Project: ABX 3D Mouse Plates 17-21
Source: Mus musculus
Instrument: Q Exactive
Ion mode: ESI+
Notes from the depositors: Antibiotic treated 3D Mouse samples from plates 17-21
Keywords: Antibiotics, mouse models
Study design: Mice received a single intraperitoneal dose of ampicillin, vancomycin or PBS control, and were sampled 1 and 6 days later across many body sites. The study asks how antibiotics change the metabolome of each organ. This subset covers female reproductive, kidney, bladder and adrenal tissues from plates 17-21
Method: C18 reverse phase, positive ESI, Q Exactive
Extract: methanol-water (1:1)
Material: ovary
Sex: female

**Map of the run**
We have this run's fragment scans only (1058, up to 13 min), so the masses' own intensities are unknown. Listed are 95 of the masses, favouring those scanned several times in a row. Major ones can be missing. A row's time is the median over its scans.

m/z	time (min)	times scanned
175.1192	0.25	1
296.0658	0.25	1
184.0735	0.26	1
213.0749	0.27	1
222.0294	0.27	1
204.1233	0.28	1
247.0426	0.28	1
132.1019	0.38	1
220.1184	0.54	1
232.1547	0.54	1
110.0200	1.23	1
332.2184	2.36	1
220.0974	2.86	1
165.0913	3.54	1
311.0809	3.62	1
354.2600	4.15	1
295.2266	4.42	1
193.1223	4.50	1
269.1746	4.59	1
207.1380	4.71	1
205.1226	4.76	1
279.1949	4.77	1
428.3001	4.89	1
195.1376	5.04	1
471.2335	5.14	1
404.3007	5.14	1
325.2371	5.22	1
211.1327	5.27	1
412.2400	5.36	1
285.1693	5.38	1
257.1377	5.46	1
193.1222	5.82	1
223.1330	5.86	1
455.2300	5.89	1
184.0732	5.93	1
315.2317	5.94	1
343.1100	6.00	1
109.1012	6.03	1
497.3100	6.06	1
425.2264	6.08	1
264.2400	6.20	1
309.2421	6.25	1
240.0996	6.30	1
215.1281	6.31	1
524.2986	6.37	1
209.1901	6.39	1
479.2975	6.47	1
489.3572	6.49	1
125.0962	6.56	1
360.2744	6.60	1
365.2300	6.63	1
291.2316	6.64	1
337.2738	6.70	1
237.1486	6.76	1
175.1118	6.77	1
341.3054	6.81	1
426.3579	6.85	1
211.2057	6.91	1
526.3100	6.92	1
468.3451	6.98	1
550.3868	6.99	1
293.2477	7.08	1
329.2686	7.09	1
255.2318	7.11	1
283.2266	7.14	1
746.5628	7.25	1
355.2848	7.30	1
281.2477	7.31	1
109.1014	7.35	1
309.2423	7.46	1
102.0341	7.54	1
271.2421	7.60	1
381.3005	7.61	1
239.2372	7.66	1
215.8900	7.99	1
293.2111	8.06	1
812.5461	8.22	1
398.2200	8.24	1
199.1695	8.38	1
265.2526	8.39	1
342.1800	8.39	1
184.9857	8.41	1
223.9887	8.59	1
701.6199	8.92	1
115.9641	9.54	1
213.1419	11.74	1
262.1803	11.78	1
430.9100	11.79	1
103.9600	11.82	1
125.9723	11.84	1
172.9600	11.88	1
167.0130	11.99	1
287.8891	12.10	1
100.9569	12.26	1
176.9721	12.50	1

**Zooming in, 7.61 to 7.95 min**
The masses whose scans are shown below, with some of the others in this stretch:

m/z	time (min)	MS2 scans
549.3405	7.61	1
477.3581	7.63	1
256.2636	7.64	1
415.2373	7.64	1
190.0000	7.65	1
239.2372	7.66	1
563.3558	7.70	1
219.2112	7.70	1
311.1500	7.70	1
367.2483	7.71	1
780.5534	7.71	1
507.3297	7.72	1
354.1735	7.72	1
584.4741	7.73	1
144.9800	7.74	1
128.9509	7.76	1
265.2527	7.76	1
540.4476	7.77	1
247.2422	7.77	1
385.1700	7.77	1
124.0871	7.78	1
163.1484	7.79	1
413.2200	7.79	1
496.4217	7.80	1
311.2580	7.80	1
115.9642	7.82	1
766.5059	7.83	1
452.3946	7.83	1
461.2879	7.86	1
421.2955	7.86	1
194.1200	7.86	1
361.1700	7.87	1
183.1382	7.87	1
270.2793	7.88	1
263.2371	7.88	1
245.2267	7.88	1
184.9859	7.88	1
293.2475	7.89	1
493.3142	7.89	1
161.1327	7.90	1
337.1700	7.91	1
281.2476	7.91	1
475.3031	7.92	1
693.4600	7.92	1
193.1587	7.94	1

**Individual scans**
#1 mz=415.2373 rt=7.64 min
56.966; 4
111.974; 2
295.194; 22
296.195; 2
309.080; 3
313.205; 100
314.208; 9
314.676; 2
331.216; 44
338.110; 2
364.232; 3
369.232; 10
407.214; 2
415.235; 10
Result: Tentative formulas, best first: C18H41O6P2+ 0.55; C19H35N4O4S+ 0.31. The first would be C18H40O6P2 as [M+H]+. Assuming C18H41O6P2+: peaks explained: 369.232 C17H39O4P2+, 331.216 C14H37O4P2+, 313.205 C14H35O3P2+.

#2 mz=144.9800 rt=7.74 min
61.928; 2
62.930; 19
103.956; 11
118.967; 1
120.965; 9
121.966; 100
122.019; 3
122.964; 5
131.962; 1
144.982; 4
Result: Likely inorganic or metal-containing ion. (p = 0.80)

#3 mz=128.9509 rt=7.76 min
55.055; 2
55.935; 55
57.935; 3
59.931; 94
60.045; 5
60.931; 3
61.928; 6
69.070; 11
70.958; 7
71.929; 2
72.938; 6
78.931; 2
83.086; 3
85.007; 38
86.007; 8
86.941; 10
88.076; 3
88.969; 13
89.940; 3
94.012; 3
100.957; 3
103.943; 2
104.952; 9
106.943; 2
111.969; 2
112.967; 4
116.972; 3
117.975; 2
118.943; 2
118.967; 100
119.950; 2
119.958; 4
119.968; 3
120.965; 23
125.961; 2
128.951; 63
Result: Likely inorganic or metal-containing ion. (p = 0.80)

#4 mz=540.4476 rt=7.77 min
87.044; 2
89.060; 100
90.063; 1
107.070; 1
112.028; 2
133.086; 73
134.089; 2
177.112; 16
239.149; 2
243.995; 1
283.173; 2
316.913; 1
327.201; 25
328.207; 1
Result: Tentatively CCCCCCCCCCCCCCOCCOCCOCCOCCOCCOCCOCCO or a related isomer (C28H58O8, [M+NH4]+). (p = 0.61).
Peak assignments:
  327.201: C14H31O8+

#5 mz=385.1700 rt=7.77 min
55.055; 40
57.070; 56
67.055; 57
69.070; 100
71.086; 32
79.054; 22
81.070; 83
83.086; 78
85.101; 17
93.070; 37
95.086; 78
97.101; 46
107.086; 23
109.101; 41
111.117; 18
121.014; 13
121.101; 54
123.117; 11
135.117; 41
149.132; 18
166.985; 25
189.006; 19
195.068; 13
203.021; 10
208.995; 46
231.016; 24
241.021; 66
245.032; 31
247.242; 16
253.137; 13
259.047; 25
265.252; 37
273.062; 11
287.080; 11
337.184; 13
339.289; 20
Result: Tentative formulas, best first: C15H29O11+ 0.58; C28H21N2+ 0.23. The first would be C15H28O11 as [M+H]+. Assuming C15H29O11+: assigned ions: 149.132 C11H17+, 135.117 C10H15+, 123.117 C9H15+, 121.101 C9H13+, 111.117 C8H15+, 109.101 C8H13+, 107.086 C8H11+, 97.101 C7H13+, 95.086 C7H11+, 93.070 C7H9+, 85.101 C6H13+, 83.086 C6H11+, 81.070 C6H9+, 79.054 C6H7+, 71.086 C5H11+, 69.070 C5H9+, 67.055 C5H7+, 57.070 C4H9+, 55.055 C4H7+.

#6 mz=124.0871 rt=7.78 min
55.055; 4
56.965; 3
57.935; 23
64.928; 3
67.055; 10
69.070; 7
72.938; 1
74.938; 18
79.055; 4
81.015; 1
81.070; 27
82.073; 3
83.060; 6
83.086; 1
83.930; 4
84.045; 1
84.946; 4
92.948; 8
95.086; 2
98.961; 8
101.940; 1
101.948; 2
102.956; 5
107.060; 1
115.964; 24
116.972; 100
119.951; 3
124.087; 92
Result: Likely inorganic or metal-containing ion. (p = 0.80)

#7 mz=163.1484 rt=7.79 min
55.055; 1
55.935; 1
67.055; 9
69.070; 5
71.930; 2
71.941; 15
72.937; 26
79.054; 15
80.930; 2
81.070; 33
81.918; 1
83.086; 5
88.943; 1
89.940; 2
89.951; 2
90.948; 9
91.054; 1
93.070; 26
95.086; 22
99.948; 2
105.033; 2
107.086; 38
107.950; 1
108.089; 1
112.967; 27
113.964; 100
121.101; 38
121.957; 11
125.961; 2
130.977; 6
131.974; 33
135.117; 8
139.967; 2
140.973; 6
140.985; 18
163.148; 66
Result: The ion is C12H19+.

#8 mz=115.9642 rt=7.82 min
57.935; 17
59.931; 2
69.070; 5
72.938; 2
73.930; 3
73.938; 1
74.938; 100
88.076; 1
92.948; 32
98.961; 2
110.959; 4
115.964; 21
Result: Likely inorganic or metal-containing ion. (p = 0.80)

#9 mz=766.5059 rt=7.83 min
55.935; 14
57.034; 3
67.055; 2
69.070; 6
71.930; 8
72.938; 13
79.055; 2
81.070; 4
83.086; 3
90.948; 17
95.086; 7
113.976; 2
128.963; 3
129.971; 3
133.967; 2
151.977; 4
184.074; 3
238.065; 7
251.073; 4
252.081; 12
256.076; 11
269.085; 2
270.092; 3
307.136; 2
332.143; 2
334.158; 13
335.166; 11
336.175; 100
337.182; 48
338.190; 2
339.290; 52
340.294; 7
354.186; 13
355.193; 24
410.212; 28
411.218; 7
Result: By mass alone: 95.086 C7H11+, 69.070 C5H9+.

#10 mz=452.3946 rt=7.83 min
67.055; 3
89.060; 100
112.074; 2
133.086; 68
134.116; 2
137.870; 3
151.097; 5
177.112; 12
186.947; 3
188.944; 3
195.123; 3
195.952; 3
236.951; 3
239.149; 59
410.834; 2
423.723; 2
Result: Likely CCCCCCCCCCCCCCOCCOCCOCCOCCOCCO or a close isomer (C24H50O6, [M+NH4]+). (p = 0.74). Class: Organooxygen compounds.
Peak assignments:
  151.097: C6H15O4+
  239.149: C10H23O6+

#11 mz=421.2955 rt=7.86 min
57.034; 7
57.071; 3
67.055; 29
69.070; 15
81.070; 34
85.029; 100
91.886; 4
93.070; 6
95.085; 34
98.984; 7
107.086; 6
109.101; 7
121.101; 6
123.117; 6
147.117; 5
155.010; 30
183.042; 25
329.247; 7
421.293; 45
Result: Tentative formulas, best first: C25H41O5+ 0.66. The first would be C25H40O5 as [M+H]+. Assuming C25H41O5+: assigned product ions: 329.247 C22H33O2+, 147.117 C11H15+, 123.117 C9H15+, 121.101 C9H13+, 109.101 C8H13+, 107.086 C8H11+, 95.085 C7H11+, 93.070 C7H9+, 85.029 C4H5O2+, 81.070 C6H9+, 69.070 C5H9+, 67.055 C5H7+, 57.034 C3H5O+.

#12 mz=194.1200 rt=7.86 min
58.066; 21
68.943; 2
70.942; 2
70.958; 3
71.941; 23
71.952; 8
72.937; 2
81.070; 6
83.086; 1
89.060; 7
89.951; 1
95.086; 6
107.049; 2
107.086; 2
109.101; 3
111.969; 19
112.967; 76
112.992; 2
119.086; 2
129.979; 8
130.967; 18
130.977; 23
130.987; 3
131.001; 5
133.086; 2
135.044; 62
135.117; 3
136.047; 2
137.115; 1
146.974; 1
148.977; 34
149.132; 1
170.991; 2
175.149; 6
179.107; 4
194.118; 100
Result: C11H16NO2+; most likely C11H15NO2 as [M+H]+. No structure assigned. Some main peaks are unassigned, so the spectrum may be mixed.

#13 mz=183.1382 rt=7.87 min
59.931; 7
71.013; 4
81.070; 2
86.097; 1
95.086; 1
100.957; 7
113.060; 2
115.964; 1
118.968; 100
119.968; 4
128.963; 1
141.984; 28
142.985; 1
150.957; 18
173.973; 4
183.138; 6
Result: The ion is C11H19O2+. This scan alone may not settle the call. Some main peaks are unassigned, so the spectrum may be mixed.

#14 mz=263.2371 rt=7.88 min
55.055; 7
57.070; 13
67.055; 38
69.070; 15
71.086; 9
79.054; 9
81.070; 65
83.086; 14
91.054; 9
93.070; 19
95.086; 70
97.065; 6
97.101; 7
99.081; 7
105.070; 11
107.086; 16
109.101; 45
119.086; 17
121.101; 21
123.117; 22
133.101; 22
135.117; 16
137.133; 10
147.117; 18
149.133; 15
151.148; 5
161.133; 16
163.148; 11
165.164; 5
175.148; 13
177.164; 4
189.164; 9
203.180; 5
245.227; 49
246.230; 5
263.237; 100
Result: The ion is C18H31O+. (p = 1.00). Class: Fatty Acyls.
Peak assignments:
  55.055: C4H7+
  57.070: C4H9+
  67.055: C5H7+
  69.070: C5H9+
  71.086: C5H11+
  79.054: C6H7+
  81.070: C6H9+
  83.086: C6H11+
  91.054: C7H7+
  93.070: C7H9+
  95.086: C7H11+
  97.065: C6H9O+
  97.101: C7H13+
  99.081: C6H11O+
  105.070: C8H9+
  107.086: C8H11+
  109.101: C8H13+
  119.086: C9H11+
  121.101: C9H13+
  123.117: C9H15+
  133.101: C10H13+
  135.117: C10H15+
  137.133: C10H17+
  147.117: C11H15+
  149.133: C11H17+
  151.148: C11H19+
  161.133: C12H17+
  163.148: C12H19+
  165.164: C12H21+ (C6H10O lost)
  175.148: C13H19+ (C5H12O lost)
  177.164: C13H21+ (C5H10O lost)
  189.164: C14H21+ (C4H10O lost)
  203.180: C15H23+ (C3H8O lost)
  245.227: C18H29+ (H2O lost)
  263.237: C18H31O+ (precursor)

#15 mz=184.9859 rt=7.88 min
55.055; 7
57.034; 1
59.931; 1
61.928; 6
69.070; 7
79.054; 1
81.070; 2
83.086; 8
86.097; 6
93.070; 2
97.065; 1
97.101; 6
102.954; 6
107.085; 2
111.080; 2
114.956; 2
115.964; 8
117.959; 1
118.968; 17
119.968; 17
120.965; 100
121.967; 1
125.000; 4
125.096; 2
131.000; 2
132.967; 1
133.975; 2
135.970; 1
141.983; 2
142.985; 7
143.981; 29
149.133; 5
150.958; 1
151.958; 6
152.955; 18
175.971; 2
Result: Likely inorganic or metal-containing ion. This scan alone may not settle the call. (p = 0.78)

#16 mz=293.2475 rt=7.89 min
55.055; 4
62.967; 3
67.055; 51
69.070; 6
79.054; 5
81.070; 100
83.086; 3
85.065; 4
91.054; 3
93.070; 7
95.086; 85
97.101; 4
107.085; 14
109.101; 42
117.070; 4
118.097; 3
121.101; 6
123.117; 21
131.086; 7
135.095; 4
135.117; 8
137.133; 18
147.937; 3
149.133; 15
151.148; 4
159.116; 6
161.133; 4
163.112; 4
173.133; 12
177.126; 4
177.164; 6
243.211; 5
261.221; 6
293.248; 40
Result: A weak lead: FA 18:3 methyl ester, C19H32O2, [M+H]+. (p = 0.58).
Peak assignments:
  67.055: C5H7+
  69.070: C5H9+
  79.054: C6H7+
  81.070: C6H9+
  93.070: C7H9+
  95.086: C7H11+
  107.085: C8H11+
  109.101: C8H13+
  121.101: C9H13+
  123.117: C9H15+
  131.086: C10H11+
  135.117: C10H15+
  137.133: C10H17+
  149.133: C11H17+
  151.148: C11H19+
  159.116: C12H15+
  161.133: C12H17+
  163.112: C11H15O+
  177.164: C13H21+
  243.211: C18H27+
  261.221: C18H29O+ (CH4O lost)
  293.248: C19H33O2+ (precursor)

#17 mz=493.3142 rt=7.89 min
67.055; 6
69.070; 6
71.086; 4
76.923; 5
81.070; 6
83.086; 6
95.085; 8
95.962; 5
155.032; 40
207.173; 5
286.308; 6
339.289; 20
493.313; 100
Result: Best ion formula, uncertain: C26H46NaO7+. (p = 0.76).
Peak assignments:
  67.055: C5H7+
  69.070: C5H9+
  71.086: C5H11+
  81.070: C6H9+
  83.086: C6H11+
  95.085: C7H11+
  155.032: C5H8NaO4+
  207.173: C12H24NaO+
  339.289: C21H39O3+
  493.313: C26H46NaO7+ (precursor)

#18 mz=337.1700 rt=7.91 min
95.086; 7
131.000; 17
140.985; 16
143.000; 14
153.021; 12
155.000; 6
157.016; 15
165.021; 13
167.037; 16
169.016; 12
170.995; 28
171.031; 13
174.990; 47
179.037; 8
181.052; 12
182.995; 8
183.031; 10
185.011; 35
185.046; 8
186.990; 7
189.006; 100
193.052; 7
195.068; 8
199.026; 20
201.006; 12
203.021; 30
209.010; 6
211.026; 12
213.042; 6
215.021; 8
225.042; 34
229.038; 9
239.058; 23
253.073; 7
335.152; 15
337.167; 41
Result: Likely nickel adduct ion: NiC15H35O2S+. (p = 0.66)

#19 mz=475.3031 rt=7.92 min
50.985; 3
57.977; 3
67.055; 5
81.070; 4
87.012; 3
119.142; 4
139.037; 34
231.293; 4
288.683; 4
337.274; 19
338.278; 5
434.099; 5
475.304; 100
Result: Best ion formula, uncertain: C26H44NaO6+. (p = 0.76).
Peak assignments:
  50.985: CNaO+
  67.055: C5H7+
  81.070: C6H9+
  139.037: C5H8NaO3+
  337.274: C21H37O3+
  475.304: C26H44NaO6+ (precursor)
Candidates for C26H44O6 [M+Na]+, with the chance of each:
  7% C=C(C(=O)OCC(CCC1CCC(CCCCC)CC1)COC(=O)C(=C)C(C)O)C(C)O
  4% C=C(COC)C(=O)OCC(CCC1CCC(CCCCC)CC1)COC(=O)C(=C)C(C)O
  3% C=C(CO)C(=O)OCC(CCCC1CCC(CCCCC)CC1)COC(=O)C(=C)COC
  86% something else

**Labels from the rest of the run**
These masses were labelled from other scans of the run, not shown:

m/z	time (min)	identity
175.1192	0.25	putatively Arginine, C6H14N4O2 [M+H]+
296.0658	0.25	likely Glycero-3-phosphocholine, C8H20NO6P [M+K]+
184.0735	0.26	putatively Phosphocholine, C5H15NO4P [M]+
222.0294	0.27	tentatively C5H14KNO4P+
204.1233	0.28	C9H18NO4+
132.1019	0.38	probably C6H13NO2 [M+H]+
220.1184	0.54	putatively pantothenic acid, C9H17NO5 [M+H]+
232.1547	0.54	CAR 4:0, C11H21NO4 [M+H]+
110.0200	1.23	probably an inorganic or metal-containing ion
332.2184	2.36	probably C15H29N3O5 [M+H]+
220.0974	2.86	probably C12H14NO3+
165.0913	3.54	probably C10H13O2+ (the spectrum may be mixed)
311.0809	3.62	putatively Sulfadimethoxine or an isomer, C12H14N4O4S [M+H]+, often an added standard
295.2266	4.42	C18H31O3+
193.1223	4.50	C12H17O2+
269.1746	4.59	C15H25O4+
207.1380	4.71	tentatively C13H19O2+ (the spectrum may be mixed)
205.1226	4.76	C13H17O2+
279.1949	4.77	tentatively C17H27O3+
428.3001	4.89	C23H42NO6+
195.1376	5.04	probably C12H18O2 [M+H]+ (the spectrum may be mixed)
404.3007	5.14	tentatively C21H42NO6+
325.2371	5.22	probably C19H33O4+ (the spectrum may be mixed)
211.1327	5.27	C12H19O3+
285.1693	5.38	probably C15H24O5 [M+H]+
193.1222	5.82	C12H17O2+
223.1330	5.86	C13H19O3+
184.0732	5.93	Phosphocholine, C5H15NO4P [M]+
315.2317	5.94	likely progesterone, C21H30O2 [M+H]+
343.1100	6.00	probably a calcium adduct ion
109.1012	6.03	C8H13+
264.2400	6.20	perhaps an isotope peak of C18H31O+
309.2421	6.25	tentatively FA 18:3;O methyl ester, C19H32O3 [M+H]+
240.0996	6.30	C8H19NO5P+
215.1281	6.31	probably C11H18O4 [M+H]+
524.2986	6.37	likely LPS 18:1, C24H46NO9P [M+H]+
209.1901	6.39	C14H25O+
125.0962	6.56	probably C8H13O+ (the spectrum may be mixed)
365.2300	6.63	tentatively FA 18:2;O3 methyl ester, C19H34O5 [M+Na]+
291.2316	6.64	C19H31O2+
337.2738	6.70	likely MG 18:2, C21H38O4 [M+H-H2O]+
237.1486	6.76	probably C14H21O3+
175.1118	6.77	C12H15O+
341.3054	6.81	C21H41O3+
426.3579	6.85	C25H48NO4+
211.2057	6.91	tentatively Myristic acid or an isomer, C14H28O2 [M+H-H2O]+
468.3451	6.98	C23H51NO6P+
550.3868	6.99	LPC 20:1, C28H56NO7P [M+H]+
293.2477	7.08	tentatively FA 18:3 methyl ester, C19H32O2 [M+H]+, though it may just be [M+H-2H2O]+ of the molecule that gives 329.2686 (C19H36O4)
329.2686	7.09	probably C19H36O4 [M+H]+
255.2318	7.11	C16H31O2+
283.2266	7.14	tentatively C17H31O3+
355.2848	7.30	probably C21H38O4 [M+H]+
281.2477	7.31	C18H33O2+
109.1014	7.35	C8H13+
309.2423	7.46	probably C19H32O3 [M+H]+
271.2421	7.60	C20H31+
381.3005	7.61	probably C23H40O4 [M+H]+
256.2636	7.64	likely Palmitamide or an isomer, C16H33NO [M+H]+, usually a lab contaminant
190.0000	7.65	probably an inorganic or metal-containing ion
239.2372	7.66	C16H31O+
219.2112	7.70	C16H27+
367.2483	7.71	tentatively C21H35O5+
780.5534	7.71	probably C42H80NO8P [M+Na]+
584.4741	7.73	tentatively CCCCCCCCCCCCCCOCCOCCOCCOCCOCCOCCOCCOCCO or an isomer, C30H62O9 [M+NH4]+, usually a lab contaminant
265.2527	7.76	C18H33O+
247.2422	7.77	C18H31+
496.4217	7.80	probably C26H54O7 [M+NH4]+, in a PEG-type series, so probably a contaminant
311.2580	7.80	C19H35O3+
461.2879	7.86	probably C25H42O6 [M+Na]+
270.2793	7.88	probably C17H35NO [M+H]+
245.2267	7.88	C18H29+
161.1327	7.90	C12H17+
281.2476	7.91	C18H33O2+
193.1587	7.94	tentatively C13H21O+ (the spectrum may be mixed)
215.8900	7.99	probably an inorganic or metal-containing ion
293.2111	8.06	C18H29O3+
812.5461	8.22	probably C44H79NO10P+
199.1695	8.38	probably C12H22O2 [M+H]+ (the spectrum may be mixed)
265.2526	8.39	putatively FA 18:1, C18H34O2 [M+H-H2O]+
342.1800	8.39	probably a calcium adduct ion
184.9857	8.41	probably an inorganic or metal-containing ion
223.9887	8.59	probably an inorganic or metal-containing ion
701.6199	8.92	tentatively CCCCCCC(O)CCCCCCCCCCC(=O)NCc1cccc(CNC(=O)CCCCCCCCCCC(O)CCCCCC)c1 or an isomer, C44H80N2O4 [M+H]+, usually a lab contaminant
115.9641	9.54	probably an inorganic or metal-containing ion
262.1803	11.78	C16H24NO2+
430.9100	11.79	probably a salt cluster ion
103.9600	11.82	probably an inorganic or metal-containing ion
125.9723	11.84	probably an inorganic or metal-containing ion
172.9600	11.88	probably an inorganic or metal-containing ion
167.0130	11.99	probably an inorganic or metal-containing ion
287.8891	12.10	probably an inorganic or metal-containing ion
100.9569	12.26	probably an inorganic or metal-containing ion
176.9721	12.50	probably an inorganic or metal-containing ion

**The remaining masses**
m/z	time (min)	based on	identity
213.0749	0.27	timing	probably [M+K]+ of the molecule that gives 175.1192 (putatively Arginine)
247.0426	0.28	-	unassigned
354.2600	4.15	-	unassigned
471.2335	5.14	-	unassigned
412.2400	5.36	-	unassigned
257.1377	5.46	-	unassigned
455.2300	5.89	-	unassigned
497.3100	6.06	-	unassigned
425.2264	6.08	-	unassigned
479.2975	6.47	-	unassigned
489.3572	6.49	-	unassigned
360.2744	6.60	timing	probably [M+NH4]+ of the molecule that gives 365.2300 (tentatively FA 18:2;O3 methyl ester)
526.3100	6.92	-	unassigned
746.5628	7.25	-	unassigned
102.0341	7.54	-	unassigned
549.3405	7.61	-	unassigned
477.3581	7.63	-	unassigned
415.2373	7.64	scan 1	unassigned
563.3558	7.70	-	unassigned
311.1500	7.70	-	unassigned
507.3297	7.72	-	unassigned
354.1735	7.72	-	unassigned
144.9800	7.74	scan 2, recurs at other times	probably an inorganic or metal-containing ion (perhaps background, or a peak's tail)
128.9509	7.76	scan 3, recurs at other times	probably an inorganic or metal-containing ion (perhaps background, or a peak's tail)
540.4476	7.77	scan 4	tentatively CCCCCCCCCCCCCCOCCOCCOCCOCCOCCOCCOCCO or an isomer, C28H58O8 [M+NH4]+, usually a lab contaminant
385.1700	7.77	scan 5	unassigned
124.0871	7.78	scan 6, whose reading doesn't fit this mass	unassigned
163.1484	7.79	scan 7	probably C12H19+
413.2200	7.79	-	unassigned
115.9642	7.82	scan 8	probably an inorganic or metal-containing ion
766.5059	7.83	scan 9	unassigned
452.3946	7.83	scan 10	likely CCCCCCCCCCCCCCOCCOCCOCCOCCOCCO or an isomer, C24H50O6 [M+NH4]+, usually a lab contaminant
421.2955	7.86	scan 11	unassigned
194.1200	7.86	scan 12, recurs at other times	probably C11H15NO2 [M+H]+ (the spectrum may be mixed) (perhaps background, or a peak's tail)
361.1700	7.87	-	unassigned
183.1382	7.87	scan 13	probably C11H19O2+ (the spectrum may be mixed)
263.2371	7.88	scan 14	C18H31O+
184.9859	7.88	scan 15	probably an inorganic or metal-containing ion
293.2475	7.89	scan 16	tentatively FA 18:3 methyl ester, C19H32O2 [M+H]+
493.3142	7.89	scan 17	tentatively C26H46NaO7+
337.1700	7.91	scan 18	probably a nickel adduct ion
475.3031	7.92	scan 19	tentatively C26H44NaO6+
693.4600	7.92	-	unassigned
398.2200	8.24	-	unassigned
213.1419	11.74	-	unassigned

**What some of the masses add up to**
- At 0.25 min, 2 masses probably come from one molecule, putatively Arginine (C6H14N4O2): 175.1192 [M+H]+ and 213.0749 [M+K]+.
- At 6.63 min, 2 masses probably come from one molecule, tentatively FA 18:2;O3 methyl ester (C19H34O5): 365.2300 [M+Na]+ and 360.2744 [M+NH4]+.